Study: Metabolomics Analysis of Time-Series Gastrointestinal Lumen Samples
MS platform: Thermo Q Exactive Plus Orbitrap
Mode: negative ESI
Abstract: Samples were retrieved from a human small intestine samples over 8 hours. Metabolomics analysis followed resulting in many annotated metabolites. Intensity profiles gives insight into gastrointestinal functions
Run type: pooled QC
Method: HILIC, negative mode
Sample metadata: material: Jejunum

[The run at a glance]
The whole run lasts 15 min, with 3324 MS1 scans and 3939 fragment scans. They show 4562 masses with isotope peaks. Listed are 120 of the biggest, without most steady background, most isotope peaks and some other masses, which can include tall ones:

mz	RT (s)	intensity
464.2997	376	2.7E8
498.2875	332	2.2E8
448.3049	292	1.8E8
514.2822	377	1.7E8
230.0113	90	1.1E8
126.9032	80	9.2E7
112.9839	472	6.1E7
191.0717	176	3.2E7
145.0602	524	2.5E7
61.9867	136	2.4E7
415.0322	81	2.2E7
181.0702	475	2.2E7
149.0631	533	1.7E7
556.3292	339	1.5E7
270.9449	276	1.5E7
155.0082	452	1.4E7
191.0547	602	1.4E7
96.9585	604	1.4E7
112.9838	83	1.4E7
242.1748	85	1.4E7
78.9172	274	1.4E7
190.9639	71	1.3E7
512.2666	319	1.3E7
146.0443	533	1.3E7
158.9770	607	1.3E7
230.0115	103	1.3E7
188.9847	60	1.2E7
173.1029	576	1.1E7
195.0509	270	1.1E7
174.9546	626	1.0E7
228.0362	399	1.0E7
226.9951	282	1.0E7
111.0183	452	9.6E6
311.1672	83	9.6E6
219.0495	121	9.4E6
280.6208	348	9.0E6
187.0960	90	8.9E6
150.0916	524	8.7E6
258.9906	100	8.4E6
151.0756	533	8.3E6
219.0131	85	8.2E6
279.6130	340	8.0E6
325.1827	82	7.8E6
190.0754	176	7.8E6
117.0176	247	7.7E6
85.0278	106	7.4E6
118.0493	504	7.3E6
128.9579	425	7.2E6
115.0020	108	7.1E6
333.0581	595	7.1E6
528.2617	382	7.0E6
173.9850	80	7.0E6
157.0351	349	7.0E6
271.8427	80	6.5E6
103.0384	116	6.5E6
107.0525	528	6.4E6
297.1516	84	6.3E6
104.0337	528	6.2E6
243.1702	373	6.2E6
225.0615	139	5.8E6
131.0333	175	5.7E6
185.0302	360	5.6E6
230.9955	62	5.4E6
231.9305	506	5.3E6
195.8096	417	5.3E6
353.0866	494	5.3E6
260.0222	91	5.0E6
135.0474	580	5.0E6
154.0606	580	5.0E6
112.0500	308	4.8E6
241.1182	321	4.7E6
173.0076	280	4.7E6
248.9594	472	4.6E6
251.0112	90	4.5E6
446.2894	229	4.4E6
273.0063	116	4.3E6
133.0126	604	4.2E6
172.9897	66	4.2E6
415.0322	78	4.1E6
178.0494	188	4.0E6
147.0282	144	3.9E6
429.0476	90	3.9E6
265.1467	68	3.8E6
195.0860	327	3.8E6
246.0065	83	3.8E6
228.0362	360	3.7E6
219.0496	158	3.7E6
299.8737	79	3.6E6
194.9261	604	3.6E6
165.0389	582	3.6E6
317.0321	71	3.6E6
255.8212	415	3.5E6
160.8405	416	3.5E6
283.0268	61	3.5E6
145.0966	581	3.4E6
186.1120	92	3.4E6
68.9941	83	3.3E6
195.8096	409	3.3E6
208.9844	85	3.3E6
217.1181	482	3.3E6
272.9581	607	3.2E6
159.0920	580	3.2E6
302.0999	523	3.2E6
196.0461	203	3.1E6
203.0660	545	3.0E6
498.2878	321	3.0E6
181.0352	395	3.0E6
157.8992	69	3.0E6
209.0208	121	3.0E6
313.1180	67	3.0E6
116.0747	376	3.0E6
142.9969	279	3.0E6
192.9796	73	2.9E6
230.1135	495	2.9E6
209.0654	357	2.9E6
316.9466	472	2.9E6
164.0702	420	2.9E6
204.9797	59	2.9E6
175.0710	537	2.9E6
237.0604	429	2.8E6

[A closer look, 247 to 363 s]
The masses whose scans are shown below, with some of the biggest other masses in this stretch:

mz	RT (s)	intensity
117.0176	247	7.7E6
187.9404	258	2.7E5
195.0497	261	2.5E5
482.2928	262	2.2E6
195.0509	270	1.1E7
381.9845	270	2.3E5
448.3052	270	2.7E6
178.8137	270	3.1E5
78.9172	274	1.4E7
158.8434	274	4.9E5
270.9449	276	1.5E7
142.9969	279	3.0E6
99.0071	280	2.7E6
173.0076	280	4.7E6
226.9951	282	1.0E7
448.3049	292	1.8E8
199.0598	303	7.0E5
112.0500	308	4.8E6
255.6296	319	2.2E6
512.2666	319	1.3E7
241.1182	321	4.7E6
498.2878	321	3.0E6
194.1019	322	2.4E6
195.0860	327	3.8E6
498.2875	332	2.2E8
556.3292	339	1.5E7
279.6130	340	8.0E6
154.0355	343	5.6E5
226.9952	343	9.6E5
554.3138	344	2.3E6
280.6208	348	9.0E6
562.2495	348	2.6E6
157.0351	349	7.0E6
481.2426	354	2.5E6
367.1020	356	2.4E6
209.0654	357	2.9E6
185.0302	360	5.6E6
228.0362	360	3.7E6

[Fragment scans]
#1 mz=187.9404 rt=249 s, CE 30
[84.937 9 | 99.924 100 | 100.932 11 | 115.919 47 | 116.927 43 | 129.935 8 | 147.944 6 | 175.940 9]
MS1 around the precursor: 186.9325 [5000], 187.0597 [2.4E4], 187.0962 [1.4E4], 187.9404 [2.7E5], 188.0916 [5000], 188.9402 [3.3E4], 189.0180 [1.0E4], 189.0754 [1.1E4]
Likely inorganic or metal-containing ion.

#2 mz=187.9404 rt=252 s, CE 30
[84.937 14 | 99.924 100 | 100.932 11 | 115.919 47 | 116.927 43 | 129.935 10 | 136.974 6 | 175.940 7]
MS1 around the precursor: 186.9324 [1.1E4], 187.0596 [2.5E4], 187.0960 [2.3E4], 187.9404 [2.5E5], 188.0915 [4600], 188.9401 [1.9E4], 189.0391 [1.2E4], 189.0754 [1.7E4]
Likely inorganic or metal-containing ion.

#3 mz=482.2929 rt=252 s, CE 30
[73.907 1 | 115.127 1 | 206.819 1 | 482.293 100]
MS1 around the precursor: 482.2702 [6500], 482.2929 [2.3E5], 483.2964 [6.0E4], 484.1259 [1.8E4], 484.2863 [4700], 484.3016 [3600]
Ion formula probably C26H44NO5S-.

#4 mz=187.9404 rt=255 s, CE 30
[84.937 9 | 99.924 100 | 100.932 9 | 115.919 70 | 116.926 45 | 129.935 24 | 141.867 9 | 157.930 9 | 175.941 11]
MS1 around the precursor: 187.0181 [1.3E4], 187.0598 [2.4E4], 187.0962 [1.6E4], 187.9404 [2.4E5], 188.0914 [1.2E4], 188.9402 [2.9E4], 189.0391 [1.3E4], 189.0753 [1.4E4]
Likely inorganic or metal-containing ion.

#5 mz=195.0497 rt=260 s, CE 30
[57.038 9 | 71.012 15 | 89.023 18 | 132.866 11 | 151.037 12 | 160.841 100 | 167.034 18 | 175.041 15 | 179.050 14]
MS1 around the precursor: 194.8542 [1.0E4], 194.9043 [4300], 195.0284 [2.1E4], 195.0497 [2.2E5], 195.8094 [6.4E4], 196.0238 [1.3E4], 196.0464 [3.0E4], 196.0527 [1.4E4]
Ion formula probably C6H11O7-. Some main peaks are unassigned, so the spectrum may be mixed.

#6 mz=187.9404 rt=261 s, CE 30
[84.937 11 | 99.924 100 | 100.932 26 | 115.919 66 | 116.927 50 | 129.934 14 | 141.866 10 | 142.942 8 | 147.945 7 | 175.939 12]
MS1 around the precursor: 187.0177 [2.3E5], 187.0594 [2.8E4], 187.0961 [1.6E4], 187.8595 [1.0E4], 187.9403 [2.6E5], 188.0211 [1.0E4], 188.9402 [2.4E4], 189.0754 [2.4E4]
Likely inorganic or metal-containing ion.

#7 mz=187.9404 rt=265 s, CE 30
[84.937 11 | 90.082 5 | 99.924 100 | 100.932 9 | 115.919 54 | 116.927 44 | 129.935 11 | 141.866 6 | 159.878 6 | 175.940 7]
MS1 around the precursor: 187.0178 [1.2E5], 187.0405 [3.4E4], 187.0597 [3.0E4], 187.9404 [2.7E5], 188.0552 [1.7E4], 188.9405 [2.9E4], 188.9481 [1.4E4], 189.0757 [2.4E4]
Likely inorganic or metal-containing ion.

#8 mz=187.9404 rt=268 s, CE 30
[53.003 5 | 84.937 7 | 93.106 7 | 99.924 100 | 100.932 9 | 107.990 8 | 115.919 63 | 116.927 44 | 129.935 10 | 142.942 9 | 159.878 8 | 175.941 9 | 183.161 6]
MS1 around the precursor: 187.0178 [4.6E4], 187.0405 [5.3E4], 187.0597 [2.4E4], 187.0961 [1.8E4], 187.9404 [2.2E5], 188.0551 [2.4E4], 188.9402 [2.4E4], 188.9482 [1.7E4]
Likely inorganic or metal-containing ion.

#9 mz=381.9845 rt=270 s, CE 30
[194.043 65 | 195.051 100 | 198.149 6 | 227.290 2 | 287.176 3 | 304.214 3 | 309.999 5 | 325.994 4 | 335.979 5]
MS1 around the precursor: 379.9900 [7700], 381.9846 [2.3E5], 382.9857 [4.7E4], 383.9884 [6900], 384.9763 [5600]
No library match. No confident formula.

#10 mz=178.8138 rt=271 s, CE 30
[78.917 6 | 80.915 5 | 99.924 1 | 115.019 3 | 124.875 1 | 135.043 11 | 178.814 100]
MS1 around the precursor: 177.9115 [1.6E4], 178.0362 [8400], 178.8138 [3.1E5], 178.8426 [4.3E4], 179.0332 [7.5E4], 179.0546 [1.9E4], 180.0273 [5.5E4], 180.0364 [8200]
Likely inorganic or metal-containing ion.

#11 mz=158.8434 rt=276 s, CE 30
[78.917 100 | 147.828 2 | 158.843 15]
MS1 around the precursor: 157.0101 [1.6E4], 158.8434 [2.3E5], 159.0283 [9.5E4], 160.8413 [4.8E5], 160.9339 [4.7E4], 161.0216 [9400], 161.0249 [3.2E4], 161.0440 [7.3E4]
Likely inorganic or metal-containing ion.

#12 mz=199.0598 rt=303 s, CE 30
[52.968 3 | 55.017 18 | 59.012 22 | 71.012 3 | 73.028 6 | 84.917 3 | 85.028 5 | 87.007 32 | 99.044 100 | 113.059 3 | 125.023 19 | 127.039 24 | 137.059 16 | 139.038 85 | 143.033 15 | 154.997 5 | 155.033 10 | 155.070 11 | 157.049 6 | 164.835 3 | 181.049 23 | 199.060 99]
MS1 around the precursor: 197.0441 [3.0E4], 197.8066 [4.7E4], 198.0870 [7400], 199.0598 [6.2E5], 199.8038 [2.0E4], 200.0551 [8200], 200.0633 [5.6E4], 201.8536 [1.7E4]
Ion formula probably C9H11O5-. The call may need more than this one scan.
Fragment ions:
- 199.060 = precursor
- 181.049 = C9H9O4- (loss of H2O)
- 157.049 = C7H9O4- (loss of C2H2O)
- 155.070 = C8H11O3- (loss of CO2)
- 155.033 = C7H7O4- (loss of C2H4O)
- 143.033 = C6H7O4- (loss of C3H4O)
- 139.038 = C7H7O3- (loss of C2H4O2)
- 137.059 = C8H9O2- (loss of CH2O3)
- 127.039 = C6H7O3- (loss of C3H4O2)
- 125.023 = C6H5O3- (loss of C3H6O2)
- 99.044 = C5H7O2- (loss of C4H4O3)
- 87.007 = C3H3O3- (loss of C6H8O2)
- 85.028 = C4H5O2- (loss of C5H6O3)
- 73.028 = C3H5O2- (loss of C6H6O3)
- 59.012 = C2H3O2- (loss of C7H8O3)
- 55.017 = C3H3O- (loss of C6H8O4)

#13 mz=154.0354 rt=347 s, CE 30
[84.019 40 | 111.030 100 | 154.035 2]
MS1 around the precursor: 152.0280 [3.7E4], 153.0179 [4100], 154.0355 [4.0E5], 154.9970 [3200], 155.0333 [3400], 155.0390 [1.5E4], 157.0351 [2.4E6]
Ion formula probably C4H4N5O2-.
Structure candidates for C4H5N5O2 [M-H]-, most likely first:
- 2,4-diamino-5-nitroso-1H-pyrimidin-6-one, Nc1nc(N)c(N=O)c(=O)[nH]1, p=41%
- other, p=59%

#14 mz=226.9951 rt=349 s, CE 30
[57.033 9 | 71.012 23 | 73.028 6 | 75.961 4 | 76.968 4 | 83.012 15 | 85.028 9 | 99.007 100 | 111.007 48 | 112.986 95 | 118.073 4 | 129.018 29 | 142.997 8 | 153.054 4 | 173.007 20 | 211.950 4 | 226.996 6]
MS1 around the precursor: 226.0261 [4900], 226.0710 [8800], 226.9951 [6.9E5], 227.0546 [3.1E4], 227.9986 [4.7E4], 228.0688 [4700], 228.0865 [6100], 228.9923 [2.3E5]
C6H8ClO7-; most likely C6H9ClO7 as [M-H]-. No structure assigned.
Fragment ions:
- 226.996 = precursor
- 173.007 = C6H5O6-
- 142.997 = C5H3O5-
- 129.018 = C5H5O4- (loss of CH3ClO3)
- 112.986 = C4HO4-
- 111.007 = C5H3O3-
- 99.007 = C4H3O3- (loss of C2H5ClO4)
- 85.028 = C4H5O2- (loss of C2H3ClO5)
- 83.012 = C4H3O2- (loss of C2H5ClO5)
- 73.028 = C3H5O2- (loss of C3H3ClO5)
- 71.012 = C3H3O2- (loss of C3H5ClO5)
- 57.033 = C3H5O- (loss of C3H3ClO6)
Structure candidates, most likely first:
- O=C1OC(C(O)CO)C2(O)OC12O as [M+Cl]-, p=8%
- 5-[(1S)-1,2-dihydroxyethyl]-4-hydroperoxyoxolane-2,3-dione, O=C1OC(C(O)CO)C(OO)C1=O as [M+Cl]-, p=7%
- 5-[(1S)-1,2-dihydroxyethyl]-3,3-dihydroxyoxolane-2,4-dione, O=C1OC(C(O)CO)C(=O)C1(O)O as [M+Cl]-, p=6%
- O=C(O)C(O)C(O)C(Cl)C(O)C(=O)O as [M-H]- (in silico), p=4%
- other, p=75%

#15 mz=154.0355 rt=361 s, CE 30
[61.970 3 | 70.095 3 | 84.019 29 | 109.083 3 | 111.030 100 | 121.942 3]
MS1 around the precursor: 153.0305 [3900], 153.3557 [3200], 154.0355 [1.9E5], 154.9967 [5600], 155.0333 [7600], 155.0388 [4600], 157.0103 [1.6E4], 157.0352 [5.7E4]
Ion formula probably C4H4N5O2-.
Structure candidates for C4H5N5O2 [M-H]-, most likely first:
- 2,4-diamino-5-nitroso-1H-pyrimidin-6-one, Nc1nc(N)c(N=O)c(=O)[nH]1, p=41%
- other, p=59%

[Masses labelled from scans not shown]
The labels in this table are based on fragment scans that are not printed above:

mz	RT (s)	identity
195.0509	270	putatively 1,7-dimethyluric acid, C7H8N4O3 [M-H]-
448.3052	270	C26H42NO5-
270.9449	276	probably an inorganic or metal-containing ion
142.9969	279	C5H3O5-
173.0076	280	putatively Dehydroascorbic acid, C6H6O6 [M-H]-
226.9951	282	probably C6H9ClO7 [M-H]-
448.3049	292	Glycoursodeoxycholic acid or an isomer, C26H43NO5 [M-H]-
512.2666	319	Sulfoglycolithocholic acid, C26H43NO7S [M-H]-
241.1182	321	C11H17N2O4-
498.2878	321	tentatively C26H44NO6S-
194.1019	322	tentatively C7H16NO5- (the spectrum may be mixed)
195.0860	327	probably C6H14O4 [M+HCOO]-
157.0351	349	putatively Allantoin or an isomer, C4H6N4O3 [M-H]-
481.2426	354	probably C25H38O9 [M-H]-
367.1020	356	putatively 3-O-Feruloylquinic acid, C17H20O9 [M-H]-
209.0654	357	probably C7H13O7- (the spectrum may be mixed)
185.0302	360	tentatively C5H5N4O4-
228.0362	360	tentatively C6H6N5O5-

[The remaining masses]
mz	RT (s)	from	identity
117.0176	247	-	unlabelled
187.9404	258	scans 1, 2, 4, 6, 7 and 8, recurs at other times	probably an inorganic or metal-containing ion (perhaps background, or a peak's tail)
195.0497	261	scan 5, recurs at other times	tentatively C6H11O7- (the spectrum may be mixed) (perhaps background, or a peak's tail)
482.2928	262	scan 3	tentatively C26H44NO5S-
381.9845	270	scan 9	unlabelled
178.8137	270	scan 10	probably an inorganic or metal-containing ion
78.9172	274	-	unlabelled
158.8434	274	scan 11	probably an inorganic or metal-containing ion
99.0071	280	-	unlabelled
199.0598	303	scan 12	tentatively C9H11O5-
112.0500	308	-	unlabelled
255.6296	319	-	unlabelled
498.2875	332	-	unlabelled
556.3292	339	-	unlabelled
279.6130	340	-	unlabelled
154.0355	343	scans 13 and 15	tentatively C4H4N5O2-
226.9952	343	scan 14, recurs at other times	probably C6H9ClO7 [M-H]- (perhaps background, or a peak's tail)
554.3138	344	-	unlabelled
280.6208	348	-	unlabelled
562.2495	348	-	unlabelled